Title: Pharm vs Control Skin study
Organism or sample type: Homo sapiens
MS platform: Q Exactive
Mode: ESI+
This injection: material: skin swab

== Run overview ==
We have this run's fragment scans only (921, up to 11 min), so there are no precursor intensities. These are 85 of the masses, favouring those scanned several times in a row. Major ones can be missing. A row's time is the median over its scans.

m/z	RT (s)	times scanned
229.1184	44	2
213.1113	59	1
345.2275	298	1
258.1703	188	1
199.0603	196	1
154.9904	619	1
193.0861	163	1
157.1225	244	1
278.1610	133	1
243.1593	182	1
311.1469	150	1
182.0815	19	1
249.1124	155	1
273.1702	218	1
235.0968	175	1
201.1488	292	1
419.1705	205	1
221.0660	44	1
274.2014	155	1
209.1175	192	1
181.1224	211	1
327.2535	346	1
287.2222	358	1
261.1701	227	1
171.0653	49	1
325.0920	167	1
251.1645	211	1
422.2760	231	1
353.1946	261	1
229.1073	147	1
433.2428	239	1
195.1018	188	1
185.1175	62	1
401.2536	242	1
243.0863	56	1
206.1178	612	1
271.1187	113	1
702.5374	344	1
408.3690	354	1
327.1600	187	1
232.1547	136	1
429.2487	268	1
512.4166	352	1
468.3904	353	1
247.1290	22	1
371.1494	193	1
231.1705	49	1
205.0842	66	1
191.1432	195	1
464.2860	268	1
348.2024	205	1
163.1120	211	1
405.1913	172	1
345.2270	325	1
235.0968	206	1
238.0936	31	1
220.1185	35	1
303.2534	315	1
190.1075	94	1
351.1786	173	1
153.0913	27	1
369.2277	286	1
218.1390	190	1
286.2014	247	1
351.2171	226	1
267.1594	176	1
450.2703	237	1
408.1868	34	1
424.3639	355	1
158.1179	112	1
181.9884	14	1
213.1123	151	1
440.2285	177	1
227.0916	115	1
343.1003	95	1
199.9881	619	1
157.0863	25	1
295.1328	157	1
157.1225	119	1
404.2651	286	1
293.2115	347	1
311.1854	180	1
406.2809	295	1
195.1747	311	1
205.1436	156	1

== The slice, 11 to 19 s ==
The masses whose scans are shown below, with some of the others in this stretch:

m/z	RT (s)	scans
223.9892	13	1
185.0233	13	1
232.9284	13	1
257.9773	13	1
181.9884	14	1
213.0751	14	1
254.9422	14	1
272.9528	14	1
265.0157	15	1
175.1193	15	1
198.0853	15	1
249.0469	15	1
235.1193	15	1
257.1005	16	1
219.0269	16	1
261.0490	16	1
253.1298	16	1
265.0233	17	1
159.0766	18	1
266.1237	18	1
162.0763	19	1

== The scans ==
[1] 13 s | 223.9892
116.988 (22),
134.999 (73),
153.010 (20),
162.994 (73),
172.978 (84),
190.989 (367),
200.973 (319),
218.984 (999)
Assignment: Likely metal adduct ion.

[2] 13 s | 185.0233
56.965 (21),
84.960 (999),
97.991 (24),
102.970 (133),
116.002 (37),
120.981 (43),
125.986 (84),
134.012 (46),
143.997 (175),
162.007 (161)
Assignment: Probably not a sample metabolite as such: calcium adduct ion, CaC5H9N2O3+.

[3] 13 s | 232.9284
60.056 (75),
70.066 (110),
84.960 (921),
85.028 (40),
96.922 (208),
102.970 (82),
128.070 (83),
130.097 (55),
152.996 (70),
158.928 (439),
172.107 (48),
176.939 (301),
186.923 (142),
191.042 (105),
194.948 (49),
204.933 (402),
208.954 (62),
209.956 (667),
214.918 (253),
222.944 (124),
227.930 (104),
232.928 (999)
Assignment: Precursor loses H2O to 214.918, CO to 204.933, CH2O2 to 186.923, C2H2O3 to 158.928.

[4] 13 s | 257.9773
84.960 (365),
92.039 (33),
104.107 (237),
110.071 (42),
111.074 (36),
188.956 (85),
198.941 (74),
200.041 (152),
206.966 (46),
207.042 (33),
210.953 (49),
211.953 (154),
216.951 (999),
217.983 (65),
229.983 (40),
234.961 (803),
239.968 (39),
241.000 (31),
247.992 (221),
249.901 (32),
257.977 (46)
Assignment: Likely inorganic or metal-containing ion.

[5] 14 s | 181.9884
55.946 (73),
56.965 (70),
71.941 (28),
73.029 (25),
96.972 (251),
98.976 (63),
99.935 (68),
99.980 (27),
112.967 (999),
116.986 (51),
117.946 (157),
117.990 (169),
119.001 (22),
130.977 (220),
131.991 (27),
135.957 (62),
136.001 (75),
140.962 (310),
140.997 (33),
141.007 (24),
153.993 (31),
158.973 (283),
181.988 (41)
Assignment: Likely inorganic or metal-containing ion.

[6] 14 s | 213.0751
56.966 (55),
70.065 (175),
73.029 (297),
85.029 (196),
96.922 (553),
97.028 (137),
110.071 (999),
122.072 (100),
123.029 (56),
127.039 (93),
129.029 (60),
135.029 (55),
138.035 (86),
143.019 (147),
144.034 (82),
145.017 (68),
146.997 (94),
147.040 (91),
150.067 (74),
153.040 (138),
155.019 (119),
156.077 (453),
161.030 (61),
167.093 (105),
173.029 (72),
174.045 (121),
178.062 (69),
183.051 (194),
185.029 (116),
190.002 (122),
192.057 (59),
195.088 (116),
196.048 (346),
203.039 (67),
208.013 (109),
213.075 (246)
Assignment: Likely Arginine, NC(N)=NCCCC(N)C(=O)O (C6H14N4O2, [M+K]+). This ion alone may not settle the call.
Peak formulas, by exact mass:
  70.065 C4H8N+ (loss of C2H6KN3O2)
  73.029 C3H5O2+ (loss of C3H9KN4)
  85.029 C4H5O2+ (loss of C2H9KN4)
  110.071 C5H8N3+
  122.072 C6H8N3+
  156.077 C6H10N3O2+
  196.048 C6H11KN3O2+ (loss of NH3)
  213.075 C6H14KN4O2+ precursor

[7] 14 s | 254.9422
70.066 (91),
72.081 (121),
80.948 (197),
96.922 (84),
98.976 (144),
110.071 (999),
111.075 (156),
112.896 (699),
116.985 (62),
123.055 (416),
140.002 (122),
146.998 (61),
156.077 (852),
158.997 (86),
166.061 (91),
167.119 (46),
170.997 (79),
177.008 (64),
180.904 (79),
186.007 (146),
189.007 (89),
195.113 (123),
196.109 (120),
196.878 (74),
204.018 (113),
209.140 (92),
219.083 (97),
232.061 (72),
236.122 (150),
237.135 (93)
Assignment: No annotation.

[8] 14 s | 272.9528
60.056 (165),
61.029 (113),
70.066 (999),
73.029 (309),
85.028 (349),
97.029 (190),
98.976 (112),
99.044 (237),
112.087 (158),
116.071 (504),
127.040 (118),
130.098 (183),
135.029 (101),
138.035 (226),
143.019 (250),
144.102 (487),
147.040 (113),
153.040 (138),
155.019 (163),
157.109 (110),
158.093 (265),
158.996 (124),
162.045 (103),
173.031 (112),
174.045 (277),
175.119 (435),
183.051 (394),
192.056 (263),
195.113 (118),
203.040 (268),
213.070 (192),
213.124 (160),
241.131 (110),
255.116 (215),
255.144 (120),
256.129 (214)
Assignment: Likely inorganic or metal-containing ion. This scan alone may not settle the call.

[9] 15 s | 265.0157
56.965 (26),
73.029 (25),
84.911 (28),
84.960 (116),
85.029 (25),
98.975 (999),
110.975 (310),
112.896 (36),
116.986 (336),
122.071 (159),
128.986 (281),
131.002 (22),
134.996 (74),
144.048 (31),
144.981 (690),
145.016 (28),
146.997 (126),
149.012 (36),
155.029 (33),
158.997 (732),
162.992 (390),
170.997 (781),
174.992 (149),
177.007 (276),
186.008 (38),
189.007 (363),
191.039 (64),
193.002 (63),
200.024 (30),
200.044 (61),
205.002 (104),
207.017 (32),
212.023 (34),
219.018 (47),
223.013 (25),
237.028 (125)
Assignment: Probably not a sample metabolite as such: calcium adduct ion, CaC12H10O3Na+.

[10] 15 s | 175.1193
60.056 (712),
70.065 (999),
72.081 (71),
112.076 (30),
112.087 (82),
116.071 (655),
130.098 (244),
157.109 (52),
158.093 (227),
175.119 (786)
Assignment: Appears at about the same time as scan 6, and together they fit one molecule, C6H14N4O2, as [M+K]+ there and [M+H]+ here. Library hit: Arginine; C6H14N4O2; [M+H]+; N=C(N)NCCCC(N)C(=O)O.
Peak formulas, by exact mass:
  70.065 C4H8N+ (loss of C2H7N3O2)
  72.081 C4H10N+ (loss of C2H5N3O2)
  112.087 C5H10N3+ (loss of CH5NO2)
  116.071 C5H10NO2+ (piece *CCCC(N)C(=O)O)
  130.098 C5H12N3O+ (loss of CH3NO)
  157.109 C6H13N4O+ (loss of H2O)
  158.093 C6H12N3O2+ (loss of NH3)
  175.119 C6H15N4O2+ precursor

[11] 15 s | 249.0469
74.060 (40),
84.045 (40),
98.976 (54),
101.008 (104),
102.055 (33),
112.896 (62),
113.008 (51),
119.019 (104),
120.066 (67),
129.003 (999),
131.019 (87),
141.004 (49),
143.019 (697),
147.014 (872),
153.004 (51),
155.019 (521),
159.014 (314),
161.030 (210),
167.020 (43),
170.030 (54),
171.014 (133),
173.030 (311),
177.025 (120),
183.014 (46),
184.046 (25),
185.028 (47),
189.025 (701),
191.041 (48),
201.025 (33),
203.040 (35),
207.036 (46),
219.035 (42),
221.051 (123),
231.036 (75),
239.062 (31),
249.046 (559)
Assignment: Precursor loses CO to 221.051, C2H4O2 to 189.025.

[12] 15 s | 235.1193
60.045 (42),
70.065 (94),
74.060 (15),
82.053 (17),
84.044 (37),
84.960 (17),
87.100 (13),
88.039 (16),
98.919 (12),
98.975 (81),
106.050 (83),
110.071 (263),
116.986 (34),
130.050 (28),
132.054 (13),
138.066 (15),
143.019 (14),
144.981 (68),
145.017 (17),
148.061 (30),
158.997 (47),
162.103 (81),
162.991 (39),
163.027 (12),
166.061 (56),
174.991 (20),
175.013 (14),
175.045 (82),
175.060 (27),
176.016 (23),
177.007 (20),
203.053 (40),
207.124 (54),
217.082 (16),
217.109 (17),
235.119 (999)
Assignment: C11H14N4O2, seen as [M+H]+; assigned to Cyclo(his-pro), O=C1C(Cc2cnc[nH]2)N=C(O)C2CCCN12. Likely class: Carboxylic acids and derivatives.
Peak formulas, by exact mass:
  60.045 C2H6NO+ (loss of C9H9N3O)
  70.065 C4H8N+ pyrrolinium (proline/pyrrolidine immonium)
  74.060 C3H8NO+ (loss of C8H7N3O)
  84.044 C4H6NO+ (loss of C7H9N3O)
  88.039 C3H6NO2+ (loss of C8H9N3)
  110.071 C5H8N3+ histidine immonium
  138.066 C6H8N3O+ (loss of C5H7NO)
  162.103 C9H12N3+ (loss of C2H3NO2)
  166.061 C7H8N3O2+ (loss of C4H7N)
  207.124 C10H15N4O+ (loss of CO)
  217.109 C11H13N4O+ (loss of H2O)
  235.119 C11H15N4O2+ precursor
Structure candidates for C11H14N4O2 [M+H]+, most likely first:
  Cyclo(his-pro), O=C1C(Cc2cnc[nH]2)N=C(O)C2CCCN12, p=1.00
  something else, p=0.00

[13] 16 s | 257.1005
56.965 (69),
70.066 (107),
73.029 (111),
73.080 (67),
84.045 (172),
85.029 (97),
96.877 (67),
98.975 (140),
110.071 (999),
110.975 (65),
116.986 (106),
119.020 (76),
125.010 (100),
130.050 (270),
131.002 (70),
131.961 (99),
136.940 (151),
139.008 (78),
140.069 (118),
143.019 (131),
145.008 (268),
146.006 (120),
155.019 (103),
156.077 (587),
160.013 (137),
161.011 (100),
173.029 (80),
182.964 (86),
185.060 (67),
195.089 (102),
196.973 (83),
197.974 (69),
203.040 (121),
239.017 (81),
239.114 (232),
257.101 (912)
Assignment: Comes out with scan 12, and together they fit one molecule, C11H14N4O2, as [M+H]+ there and [M+Na]+ here. Likely Cyclo(his-pro), O=C1C(Cc2cnc[nH]2)N=C(O)C2CCCN12 (C11H14N4O2, [M+Na]+). This ion alone may not settle the call.
Peak formulas, by exact mass:
  70.066 C4H8N+ pyrrolinium (proline/pyrrolidine immonium)
  73.029 C3H5O2+ (loss of C8H9N4Na)
  84.045 C4H6NO+ (loss of C7H8N3NaO)
  85.029 C4H5O2+ (loss of C7H9N4Na)
  110.071 C5H8N3+ histidine immonium
  130.050 C6H7N2Na+•
  140.069 C5H11NNaO2+ (loss of C6H3N3)
  156.077 C6H10N3O2+ (loss of C5H4NNa)
  160.013 C5H3N3NaO2+ (loss of C6H11N)
  195.089 C8H11N4O2+ (loss of C3H3Na)
  257.101 C11H14N4NaO2+ precursor

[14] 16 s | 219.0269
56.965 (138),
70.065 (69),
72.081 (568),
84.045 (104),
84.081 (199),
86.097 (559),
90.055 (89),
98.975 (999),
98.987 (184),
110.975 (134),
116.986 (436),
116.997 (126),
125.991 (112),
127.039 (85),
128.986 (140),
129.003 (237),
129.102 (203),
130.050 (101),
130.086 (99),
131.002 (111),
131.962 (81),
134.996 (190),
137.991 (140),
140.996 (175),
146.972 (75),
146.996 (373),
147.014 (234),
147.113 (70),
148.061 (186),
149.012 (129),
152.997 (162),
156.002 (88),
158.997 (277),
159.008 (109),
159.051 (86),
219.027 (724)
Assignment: Low-mass fragments fit 130.050 C5H8NO3+, 127.039 C6H7O3+, 90.055 C3H8NO2+, 84.045 C4H6NO+, 70.065 C4H8N+.

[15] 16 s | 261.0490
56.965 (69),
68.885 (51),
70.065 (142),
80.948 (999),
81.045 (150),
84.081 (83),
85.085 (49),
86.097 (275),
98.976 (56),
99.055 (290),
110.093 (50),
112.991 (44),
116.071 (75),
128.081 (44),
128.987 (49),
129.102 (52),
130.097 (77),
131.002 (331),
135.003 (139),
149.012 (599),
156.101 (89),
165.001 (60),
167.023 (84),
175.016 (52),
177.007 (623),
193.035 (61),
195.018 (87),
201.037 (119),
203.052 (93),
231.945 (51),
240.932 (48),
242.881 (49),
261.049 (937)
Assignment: Low-mass fragments fit 99.055 C4H7N2O+, 81.045 C4H5N2+, 70.065 C4H8N+.

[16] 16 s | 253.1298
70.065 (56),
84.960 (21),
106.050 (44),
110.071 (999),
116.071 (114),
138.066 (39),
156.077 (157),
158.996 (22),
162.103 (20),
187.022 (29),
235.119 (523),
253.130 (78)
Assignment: [M+H]+ of C11H16N4O3; a weak lead is Histidylproline, NC(Cc1c[nH]cn1)C(=O)N1CCCC1C(=O)O or something close to it. Likely class: Carboxylic acids and derivatives.
Peak formulas, by exact mass:
  70.065 C4H8N+ (loss of C7H9N3O3)
  106.050 C3H8NO3+ (loss of C8H9N3)
  110.071 C5H8N3+ (loss of C6H9NO3)
  116.071 C5H10NO2+ (loss of C6H7N3O)
  156.077 C6H10N3O2+ (loss of C5H7NO)
  235.119 C11H15N4O2+ (loss of H2O)
  253.130 C11H17N4O3+ precursor

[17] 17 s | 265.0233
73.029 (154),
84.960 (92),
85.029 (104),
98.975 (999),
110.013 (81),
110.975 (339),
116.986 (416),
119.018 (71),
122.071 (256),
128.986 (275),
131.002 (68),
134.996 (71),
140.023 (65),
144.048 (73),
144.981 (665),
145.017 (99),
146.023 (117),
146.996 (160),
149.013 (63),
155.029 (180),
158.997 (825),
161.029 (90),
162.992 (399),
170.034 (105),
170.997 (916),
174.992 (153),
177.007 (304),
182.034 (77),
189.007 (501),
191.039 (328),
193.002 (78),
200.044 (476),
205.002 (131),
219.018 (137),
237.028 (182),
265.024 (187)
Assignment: Probably not a sample metabolite as such: calcium adduct ion, CaC7H13O8+.

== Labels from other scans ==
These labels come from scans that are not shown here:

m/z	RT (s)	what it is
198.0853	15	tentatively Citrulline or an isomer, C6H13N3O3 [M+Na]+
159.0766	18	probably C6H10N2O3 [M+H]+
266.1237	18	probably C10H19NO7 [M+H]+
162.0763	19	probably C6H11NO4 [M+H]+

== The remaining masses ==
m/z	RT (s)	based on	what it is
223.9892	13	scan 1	probably a metal adduct ion
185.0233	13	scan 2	probably a calcium adduct ion
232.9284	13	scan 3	unassigned
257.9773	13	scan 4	probably an inorganic or metal-containing ion
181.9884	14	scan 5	probably an inorganic or metal-containing ion
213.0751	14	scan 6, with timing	probably [M+K]+ of the molecule that gives 175.1193 (putatively Arginine)
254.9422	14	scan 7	unassigned
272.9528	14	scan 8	probably an inorganic or metal-containing ion
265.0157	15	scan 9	probably a calcium adduct ion
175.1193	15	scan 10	putatively Arginine, C6H14N4O2 [M+H]+
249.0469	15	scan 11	unassigned
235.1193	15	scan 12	Cyclo(his-pro), C11H14N4O2 [M+H]+
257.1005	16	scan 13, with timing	probably [M+Na]+ of the molecule that gives 235.1193 (Cyclo(his-pro))
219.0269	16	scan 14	unassigned
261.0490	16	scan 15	unassigned
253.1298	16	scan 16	tentatively Histidylproline or an isomer, C11H16N4O3 [M+H]+
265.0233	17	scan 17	probably a calcium adduct ion

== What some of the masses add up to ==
- At 15 s, 2 masses probably come from one molecule, putatively Arginine (C6H14N4O2): 175.1193 [M+H]+ and 213.0751 [M+K]+.
- At 15 s, 2 masses probably come from one molecule, Cyclo(his-pro) (C11H14N4O2): 235.1193 [M+H]+ and 257.1005 [M+Na]+.